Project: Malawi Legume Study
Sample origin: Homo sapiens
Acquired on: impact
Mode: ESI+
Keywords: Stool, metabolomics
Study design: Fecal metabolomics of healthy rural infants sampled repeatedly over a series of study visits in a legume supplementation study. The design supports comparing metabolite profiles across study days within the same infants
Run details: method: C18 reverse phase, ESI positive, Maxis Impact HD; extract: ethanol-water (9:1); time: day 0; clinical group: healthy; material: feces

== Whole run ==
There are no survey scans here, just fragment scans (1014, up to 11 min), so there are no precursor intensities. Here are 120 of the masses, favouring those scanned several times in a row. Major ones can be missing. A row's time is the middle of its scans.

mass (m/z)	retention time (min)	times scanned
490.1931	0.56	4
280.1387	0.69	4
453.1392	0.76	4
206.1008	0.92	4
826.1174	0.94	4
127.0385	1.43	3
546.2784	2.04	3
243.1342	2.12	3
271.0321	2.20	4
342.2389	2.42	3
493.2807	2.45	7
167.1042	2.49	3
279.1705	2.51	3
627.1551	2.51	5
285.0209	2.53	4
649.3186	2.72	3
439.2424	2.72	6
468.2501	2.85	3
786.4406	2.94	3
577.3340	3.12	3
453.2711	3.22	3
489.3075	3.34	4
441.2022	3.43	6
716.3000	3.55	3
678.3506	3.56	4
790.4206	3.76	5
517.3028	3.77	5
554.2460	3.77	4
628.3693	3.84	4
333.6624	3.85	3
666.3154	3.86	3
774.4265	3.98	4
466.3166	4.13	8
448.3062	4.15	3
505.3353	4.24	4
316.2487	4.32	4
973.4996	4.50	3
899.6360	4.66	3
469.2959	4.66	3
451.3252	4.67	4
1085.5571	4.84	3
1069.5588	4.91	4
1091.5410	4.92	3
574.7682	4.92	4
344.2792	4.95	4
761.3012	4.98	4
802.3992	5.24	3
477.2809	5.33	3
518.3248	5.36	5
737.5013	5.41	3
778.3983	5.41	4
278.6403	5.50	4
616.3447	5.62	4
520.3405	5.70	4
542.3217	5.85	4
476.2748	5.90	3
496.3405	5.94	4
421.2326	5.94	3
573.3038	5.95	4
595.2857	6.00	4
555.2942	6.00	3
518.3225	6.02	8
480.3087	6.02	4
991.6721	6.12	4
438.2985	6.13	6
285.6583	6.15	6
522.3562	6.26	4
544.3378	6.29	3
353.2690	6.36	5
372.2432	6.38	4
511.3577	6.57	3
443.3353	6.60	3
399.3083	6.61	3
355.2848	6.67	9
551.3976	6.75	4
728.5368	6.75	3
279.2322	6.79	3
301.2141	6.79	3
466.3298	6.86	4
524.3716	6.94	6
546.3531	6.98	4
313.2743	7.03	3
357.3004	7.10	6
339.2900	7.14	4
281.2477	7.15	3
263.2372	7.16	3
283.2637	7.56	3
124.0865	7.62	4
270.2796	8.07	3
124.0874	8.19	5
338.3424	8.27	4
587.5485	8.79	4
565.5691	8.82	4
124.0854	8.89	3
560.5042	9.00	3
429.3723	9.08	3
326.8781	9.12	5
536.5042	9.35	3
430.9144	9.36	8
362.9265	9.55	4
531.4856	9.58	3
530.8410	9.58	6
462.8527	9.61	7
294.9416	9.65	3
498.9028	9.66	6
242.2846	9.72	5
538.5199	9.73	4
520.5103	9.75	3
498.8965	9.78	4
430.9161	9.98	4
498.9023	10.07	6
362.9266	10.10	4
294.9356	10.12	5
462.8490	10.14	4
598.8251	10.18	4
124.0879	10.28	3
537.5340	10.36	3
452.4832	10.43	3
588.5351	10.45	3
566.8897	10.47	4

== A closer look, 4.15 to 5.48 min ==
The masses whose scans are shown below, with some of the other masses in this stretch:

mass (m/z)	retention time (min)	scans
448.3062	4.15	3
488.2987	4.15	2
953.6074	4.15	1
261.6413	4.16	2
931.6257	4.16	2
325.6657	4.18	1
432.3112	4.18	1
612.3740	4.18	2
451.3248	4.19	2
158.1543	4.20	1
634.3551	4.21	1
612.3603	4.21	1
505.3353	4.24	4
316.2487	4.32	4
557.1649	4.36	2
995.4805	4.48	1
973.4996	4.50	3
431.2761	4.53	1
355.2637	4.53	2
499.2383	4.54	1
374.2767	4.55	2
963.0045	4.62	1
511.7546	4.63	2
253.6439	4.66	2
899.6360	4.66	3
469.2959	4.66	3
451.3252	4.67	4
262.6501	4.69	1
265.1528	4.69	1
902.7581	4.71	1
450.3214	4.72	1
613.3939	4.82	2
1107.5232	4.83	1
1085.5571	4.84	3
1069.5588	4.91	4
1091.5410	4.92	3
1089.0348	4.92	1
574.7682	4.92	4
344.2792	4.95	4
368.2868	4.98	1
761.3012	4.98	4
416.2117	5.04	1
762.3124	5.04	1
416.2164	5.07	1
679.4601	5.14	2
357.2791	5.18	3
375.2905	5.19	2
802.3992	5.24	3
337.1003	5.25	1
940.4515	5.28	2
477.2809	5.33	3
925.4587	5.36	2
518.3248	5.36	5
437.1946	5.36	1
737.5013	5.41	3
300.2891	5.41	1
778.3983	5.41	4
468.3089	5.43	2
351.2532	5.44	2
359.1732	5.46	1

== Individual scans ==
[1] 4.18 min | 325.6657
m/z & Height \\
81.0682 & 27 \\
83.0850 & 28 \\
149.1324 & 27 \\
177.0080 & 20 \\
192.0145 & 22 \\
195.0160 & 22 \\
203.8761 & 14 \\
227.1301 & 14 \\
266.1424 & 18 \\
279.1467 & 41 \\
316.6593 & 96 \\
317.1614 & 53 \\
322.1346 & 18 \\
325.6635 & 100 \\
Low-mass fragments fit 83.0850 C6H11+. Formula: undetermined. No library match.

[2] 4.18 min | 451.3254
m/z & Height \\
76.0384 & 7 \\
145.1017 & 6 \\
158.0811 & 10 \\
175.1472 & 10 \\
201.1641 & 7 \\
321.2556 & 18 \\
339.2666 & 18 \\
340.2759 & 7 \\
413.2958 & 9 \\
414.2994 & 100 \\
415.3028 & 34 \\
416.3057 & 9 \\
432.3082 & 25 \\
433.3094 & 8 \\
Low-mass fragments fit 158.0811 C7H12NO3+, 145.1017 C11H13+. Formula: undetermined. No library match.

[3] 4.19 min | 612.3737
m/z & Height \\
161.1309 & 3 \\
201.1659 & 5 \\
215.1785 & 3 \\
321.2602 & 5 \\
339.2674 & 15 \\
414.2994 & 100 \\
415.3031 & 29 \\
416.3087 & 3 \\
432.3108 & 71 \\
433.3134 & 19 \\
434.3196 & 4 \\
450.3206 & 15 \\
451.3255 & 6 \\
Likely formula C32H53NO10 ([M+H]+, ion C32H54NO10+).
Peaks:
  339.2674: C24H35O+
  414.2994: C26H40NO3+
  432.3108: C26H42NO4+
  450.3206: C26H44NO5+
Possible structures for C32H53NO10 [M+H]+ (probability):
  CC(CCC(=O)NCC(=O)O)C1CCC2C3C(O)CC4CC(OC5OC(CO)C(O)C(O)C5O)CCC4(C)C3CCC12C (in silico): 9%
  CC(CCC(=O)NCC(=O)O)C1CCC2C3CCC4CC(OC5OC(CO)C(O)C(O)C5O)CCC4(C)C3CC(O)C12C: 6%
  CC(CCC(=O)NCC(=O)O)C1CCC2C3C(OC4OC(CO)C(O)C(O)C4O)CC4CC(O)CCC4(C)C3CCC12C (in silico): 3%
  not listed: 82%

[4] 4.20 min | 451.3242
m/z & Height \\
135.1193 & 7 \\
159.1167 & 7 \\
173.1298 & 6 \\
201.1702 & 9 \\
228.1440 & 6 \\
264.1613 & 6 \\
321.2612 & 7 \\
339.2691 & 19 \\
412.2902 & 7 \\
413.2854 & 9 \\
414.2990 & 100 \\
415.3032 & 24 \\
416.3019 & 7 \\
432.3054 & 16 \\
Low-mass fragments fit 159.1167 C12H15+. Formula: undetermined. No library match.

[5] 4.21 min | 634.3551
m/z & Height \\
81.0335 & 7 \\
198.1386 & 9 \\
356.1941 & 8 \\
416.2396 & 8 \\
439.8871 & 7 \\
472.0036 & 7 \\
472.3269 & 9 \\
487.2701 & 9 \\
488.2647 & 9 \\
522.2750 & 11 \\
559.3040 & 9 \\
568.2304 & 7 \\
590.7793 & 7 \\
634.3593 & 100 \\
Comes out with scan 3, and together they fit one molecule, C32H53NO10, as [M+H]+ there and [M+Na]+ here. That would make the ion C32H53NNaO10+.

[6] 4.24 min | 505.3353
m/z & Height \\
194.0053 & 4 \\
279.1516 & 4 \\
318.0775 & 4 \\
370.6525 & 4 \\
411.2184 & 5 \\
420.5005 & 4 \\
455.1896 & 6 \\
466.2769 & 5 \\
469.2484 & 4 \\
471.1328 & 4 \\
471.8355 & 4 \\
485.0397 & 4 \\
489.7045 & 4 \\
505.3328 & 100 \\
The ion is C24H50NaO9+. This ion alone may not settle the call.

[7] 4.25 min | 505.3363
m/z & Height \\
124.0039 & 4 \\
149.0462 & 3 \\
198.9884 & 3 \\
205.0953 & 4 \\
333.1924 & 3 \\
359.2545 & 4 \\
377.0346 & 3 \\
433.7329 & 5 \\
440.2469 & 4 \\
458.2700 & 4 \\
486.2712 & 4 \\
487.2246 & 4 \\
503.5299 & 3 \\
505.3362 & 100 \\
Best ion formula, uncertain: C24H50NaO9+. This ion alone may not settle the call.

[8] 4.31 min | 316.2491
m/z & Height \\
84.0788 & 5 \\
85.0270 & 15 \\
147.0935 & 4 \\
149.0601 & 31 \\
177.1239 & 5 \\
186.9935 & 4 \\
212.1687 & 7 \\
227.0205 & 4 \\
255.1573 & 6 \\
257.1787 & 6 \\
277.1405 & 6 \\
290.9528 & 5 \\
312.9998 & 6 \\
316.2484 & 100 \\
The ion is C17H34NO4+. A better scan would help confirm this.

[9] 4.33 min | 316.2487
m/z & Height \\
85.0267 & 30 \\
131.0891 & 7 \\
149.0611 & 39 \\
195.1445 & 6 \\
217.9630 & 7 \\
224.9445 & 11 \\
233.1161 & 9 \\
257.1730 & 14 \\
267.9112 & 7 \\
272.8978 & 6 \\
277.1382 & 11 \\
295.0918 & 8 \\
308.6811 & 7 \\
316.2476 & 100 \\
The ion is C17H34NO4+. A better scan would help confirm this.

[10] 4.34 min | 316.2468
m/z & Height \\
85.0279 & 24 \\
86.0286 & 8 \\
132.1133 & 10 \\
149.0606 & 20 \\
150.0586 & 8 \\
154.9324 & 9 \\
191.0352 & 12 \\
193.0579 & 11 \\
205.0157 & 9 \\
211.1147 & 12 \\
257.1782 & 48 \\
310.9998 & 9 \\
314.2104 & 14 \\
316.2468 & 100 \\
The ion is C17H34NO4+. A better scan would help confirm this.

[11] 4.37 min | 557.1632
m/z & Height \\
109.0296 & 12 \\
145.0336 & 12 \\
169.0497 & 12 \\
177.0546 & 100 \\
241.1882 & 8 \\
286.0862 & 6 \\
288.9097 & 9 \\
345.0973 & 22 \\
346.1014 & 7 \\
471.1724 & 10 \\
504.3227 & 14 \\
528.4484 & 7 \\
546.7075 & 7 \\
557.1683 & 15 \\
The ion is C26H30NaO12+.
Peaks:
  169.0497: C8H9O4+
  177.0546: C10H9O3+
  345.0973: C18H17O7+
  557.1683: C26H30NaO12+ precursor

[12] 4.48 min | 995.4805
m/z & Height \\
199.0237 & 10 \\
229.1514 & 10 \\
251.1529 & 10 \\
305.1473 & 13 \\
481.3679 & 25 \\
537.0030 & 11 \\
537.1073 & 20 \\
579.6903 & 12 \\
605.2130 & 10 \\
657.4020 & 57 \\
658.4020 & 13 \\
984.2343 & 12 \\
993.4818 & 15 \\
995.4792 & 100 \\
Best ion formula, uncertain: C48H76NaO20+. A better scan would help confirm this.

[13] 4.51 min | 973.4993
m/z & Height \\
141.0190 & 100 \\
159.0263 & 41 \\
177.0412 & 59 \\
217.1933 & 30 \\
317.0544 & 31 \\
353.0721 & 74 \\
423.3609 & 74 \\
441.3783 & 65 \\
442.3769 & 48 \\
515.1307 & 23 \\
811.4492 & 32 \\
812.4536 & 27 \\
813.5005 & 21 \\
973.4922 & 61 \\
Mass differences fit C6H10O5 to 811.4492. Low-mass fragments fit 141.0190 C6H5O4+. Formula: undetermined. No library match.

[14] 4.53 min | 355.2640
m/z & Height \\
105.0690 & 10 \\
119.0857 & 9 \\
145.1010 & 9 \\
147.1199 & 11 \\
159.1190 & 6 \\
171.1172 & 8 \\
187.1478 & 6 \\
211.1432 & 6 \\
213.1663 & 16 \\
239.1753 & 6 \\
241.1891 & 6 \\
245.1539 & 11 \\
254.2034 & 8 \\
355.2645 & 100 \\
The ion is C24H35O2+.

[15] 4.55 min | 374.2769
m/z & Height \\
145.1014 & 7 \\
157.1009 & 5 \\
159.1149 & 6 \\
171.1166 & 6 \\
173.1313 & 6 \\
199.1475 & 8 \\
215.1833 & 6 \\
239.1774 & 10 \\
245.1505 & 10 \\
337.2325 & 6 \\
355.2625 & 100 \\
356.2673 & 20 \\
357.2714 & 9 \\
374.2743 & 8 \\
Low-mass fragments fit 171.1166 C13H15+, 157.1009 C12H13+, 145.1014 C11H13+. Formula: undetermined. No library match.

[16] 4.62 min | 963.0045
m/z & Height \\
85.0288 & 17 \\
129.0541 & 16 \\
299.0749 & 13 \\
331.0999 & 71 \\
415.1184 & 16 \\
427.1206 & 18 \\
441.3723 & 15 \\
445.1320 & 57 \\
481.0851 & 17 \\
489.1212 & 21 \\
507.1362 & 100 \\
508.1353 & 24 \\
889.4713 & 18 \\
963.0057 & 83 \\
Low-mass fragments fit 85.0288 C4H5O2+. Formula: undetermined. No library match.

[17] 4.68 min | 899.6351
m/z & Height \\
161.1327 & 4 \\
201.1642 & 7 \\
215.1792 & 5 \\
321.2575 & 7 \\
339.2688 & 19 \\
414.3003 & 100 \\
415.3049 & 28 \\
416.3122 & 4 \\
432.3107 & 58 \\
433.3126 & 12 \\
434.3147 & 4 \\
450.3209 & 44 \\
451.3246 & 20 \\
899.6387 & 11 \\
The ion is C52H87N2O10+.
Peaks:
  161.1327: C12H17+
  201.1642: C15H21+
  215.1792: C16H23+
  321.2575: C24H33+
  339.2688: C24H35O+
  414.3003: C26H40NO3+
  432.3107: C26H42NO4+
  450.3209: C26H44NO5+
  899.6387: C52H87N2O10+ precursor

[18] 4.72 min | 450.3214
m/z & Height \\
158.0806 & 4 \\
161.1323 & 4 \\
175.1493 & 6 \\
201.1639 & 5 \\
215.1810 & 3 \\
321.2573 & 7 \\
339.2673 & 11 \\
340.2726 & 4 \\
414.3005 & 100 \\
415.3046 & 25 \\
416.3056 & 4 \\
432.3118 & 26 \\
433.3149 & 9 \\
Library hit: Glycoursodeoxycholic acid; C26H43NO5; [M+H]+; CC(CCC(=O)NCC(=O)O)C1CCC2C3C(O)CC4CC(O)CCC4(C)C3CCC12C. Ambiguous: Glycohyodeoxycholic acid (CC(CCC(=O)NCC(=O)O)C1CCC2C3CC(O)C4CC(O)CCC4(C)C3CCC12C) fits too.
Peaks:
  158.0806: C7H12NO3+
  161.1323: C12H17+
  201.1639: C15H21+
  321.2573: C24H33+
  339.2673: C24H35O+
  414.3005: C26H40NO3+ (loss of 2 H2O)
  432.3118: C26H42NO4+ (loss of H2O)

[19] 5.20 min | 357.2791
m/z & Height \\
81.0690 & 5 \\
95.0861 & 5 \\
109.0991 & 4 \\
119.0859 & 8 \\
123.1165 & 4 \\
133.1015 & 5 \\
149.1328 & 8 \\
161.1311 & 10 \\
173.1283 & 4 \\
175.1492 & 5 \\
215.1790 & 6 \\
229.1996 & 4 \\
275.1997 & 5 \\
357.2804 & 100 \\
The ion is C24H37O2+.

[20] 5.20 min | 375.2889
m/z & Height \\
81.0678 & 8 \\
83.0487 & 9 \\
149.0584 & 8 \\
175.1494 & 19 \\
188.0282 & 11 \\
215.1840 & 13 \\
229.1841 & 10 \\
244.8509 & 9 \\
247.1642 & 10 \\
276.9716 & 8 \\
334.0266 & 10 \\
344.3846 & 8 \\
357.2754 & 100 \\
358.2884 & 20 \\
The ion is C24H39O3+.

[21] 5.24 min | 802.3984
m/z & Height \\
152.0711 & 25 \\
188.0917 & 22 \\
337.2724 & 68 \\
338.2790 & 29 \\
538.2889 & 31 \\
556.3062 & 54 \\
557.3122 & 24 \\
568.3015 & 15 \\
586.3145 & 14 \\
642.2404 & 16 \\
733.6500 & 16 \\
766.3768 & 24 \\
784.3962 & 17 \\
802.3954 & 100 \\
Mass differences fit 2 H2O to 766.3768. Low-mass fragments fit 152.0711 C8H10NO2+. Formula: undetermined. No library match.

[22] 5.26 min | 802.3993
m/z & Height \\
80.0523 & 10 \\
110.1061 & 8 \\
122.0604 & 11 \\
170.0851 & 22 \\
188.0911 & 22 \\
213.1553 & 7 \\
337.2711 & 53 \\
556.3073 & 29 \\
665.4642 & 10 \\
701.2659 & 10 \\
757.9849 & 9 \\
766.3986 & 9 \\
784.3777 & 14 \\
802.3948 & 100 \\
Low-mass fragments fit 122.0604 C7H8NO+. Formula: undetermined. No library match.

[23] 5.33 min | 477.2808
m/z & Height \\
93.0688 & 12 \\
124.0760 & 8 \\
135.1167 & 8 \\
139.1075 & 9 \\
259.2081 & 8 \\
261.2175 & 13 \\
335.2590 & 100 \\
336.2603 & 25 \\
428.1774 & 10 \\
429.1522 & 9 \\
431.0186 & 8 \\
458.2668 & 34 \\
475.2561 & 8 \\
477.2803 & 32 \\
Low-mass fragments fit 135.1167 C10H15+, 124.0760 C7H10NO+. Formula: undetermined. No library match.

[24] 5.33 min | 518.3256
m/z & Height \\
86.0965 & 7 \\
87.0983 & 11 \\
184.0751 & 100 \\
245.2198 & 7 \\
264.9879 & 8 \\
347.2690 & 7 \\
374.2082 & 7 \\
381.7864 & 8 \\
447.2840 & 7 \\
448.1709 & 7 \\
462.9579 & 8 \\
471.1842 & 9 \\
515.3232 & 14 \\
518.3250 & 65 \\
A weak lead: LPC 18:3, C26H48NO7P, [M+H]+. A better scan would help confirm this.
Peaks:
  86.0965: C5H12N+
  184.0751: C12H10NO+
  374.2082: C18H33NO5P+
  518.3250: C26H49NO7P+ precursor

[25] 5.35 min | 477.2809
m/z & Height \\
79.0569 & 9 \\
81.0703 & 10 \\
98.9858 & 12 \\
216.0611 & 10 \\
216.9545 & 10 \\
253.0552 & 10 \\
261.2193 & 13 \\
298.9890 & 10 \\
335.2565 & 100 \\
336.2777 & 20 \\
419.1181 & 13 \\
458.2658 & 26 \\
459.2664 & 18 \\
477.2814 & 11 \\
Low-mass fragments fit 81.0703 C6H9+. Ranked ion formulas (unconfirmed): C25H42NaO7+, score 0.09. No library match.

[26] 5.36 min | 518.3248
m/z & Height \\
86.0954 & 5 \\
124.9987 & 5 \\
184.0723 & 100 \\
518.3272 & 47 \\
The ion is C26H49NO7P+. A better scan would help confirm this.

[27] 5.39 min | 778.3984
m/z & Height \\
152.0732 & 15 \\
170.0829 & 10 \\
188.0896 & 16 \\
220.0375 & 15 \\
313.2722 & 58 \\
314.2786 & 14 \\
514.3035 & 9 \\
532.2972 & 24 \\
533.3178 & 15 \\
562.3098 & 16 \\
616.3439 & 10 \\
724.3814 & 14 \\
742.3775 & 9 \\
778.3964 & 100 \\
Mass differences fit 2 H2O to 742.3775, C6H10O5 to 616.3439. Formula: undetermined. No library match.

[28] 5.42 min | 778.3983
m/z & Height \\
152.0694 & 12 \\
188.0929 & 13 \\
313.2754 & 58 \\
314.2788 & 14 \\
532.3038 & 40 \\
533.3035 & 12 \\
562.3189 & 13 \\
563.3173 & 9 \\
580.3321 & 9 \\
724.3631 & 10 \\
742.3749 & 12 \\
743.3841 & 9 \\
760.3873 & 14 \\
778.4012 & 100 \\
Mass differences fit H2O to 760.3873. Formula: undetermined. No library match.

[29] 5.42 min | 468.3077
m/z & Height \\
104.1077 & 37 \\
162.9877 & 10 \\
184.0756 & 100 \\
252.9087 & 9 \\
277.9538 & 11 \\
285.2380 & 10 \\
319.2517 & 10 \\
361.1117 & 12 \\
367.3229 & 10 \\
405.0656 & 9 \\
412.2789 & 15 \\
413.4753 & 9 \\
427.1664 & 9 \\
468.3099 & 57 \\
The ion is C22H47NO7P+. Likely class: Glycerophospholipids.
Peaks:
  104.1077: C5H14NO+
  184.0756: C12H10NO+
  319.2517: C20H33NO2+•
  468.3099: C22H47NO7P+ precursor

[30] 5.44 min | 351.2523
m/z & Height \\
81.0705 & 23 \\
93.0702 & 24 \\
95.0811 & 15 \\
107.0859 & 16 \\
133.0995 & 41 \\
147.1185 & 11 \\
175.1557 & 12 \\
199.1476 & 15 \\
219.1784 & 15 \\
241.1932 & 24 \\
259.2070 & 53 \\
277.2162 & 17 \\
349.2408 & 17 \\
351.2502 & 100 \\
Low-mass fragments fit 107.0859 C8H11+, 93.0702 C7H9+, 81.0705 C6H9+. Formula: undetermined. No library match.

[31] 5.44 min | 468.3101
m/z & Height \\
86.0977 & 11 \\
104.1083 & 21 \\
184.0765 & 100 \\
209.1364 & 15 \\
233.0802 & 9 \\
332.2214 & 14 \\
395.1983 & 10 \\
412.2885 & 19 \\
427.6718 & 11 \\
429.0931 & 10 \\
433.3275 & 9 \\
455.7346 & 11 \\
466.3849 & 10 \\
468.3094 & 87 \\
Best ion formula, uncertain: C22H47NO7P+.
Peaks:
  184.0765: C12H10NO+
  332.2214: C20H30NO3+
  468.3094: C22H47NO7P+ precursor

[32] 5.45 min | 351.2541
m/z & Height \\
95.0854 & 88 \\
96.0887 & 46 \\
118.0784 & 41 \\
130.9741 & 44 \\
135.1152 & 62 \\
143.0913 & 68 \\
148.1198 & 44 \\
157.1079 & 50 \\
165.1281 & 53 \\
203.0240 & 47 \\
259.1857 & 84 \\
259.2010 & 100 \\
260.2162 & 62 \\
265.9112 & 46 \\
Low-mass fragments fit 165.1281 C11H17O+, 95.0854 C7H11+. Formula: undetermined. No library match.

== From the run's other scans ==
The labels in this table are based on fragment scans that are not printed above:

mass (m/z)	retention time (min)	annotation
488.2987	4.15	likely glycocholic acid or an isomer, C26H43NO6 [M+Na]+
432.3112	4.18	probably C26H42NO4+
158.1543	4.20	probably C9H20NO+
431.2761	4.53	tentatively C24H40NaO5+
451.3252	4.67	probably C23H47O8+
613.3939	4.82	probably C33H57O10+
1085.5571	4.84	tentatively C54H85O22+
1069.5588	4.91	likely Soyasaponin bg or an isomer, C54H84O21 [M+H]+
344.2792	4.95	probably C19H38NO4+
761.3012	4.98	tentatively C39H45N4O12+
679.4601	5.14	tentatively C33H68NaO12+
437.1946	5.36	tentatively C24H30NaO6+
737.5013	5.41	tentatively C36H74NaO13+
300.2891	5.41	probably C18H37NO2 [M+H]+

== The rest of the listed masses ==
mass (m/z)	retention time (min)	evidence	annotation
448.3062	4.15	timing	probably [M+H-H2O]+ of the molecule that gives 488.2987 (likely glycocholic acid or an isomer)
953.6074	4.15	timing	probably [2M+Na]+ of the molecule that gives 488.2987 (likely glycocholic acid or an isomer)
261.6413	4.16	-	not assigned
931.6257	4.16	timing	probably [2M+H]+ of the molecule that gives 488.2987 (likely glycocholic acid or an isomer)
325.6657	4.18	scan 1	not assigned
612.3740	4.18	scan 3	probably C32H53NO10 [M+H]+
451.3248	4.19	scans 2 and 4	not assigned
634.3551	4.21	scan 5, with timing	probably [M+Na]+ of the molecule that gives 612.3740 (C32H53NO10)
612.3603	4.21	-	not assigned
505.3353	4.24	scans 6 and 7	probably C24H50NaO9+
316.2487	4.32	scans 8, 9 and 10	probably C17H34NO4+
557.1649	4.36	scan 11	C26H30NaO12+
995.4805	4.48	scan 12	tentatively C48H76NaO20+
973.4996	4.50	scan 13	not assigned
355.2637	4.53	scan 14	probably C24H35O2+
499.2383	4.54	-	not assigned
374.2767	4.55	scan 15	not assigned
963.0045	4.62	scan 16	not assigned
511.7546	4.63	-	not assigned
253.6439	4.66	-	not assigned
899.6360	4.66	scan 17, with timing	probably [2M+H]+ of the molecule that gives 450.3214 (putatively Glycoursodeoxycholic acid or an isomer)
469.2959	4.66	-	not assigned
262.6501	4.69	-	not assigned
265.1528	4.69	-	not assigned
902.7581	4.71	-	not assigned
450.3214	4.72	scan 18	putatively Glycoursodeoxycholic acid or an isomer, C26H43NO5 [M+H]+
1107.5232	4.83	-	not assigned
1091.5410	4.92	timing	probably [M+Na]+ of the molecule that gives 1069.5588 (likely Soyasaponin bg or an isomer)
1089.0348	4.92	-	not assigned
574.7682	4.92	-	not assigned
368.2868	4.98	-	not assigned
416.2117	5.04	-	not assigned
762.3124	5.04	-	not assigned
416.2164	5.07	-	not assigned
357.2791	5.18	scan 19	probably C24H37O2+
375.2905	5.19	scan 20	probably C24H39O3+
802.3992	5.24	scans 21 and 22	not assigned
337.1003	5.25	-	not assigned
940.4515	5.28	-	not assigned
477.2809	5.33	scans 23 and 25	not assigned
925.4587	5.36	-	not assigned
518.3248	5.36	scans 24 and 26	tentatively LPC 18:3, C26H48NO7P [M+H]+
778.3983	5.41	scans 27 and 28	not assigned
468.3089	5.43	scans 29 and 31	C22H47NO7P+
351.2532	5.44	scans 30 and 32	not assigned
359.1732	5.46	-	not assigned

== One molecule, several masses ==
- At 4.15 min, 4 masses probably come from one molecule, likely glycocholic acid or an isomer (C26H43NO6): 488.2987 [M+Na]+, 448.3062 [M+H-H2O]+, 931.6257 [2M+H]+ and 953.6074 [2M+Na]+.
- At 4.18 min, 2 masses probably come from one molecule, C32H53NO10: 612.3740 [M+H]+ and 634.3551 [M+Na]+.
- At 4.72 min, 2 masses probably come from one molecule, putatively Glycoursodeoxycholic acid or an isomer (C26H43NO5): 450.3214 [M+H]+ and 899.6360 [2M+H]+.
- At 4.91 min, 2 masses probably come from one molecule, likely Soyasaponin bg or an isomer (C54H84O21): 1069.5588 [M+H]+ and 1091.5410 [M+Na]+.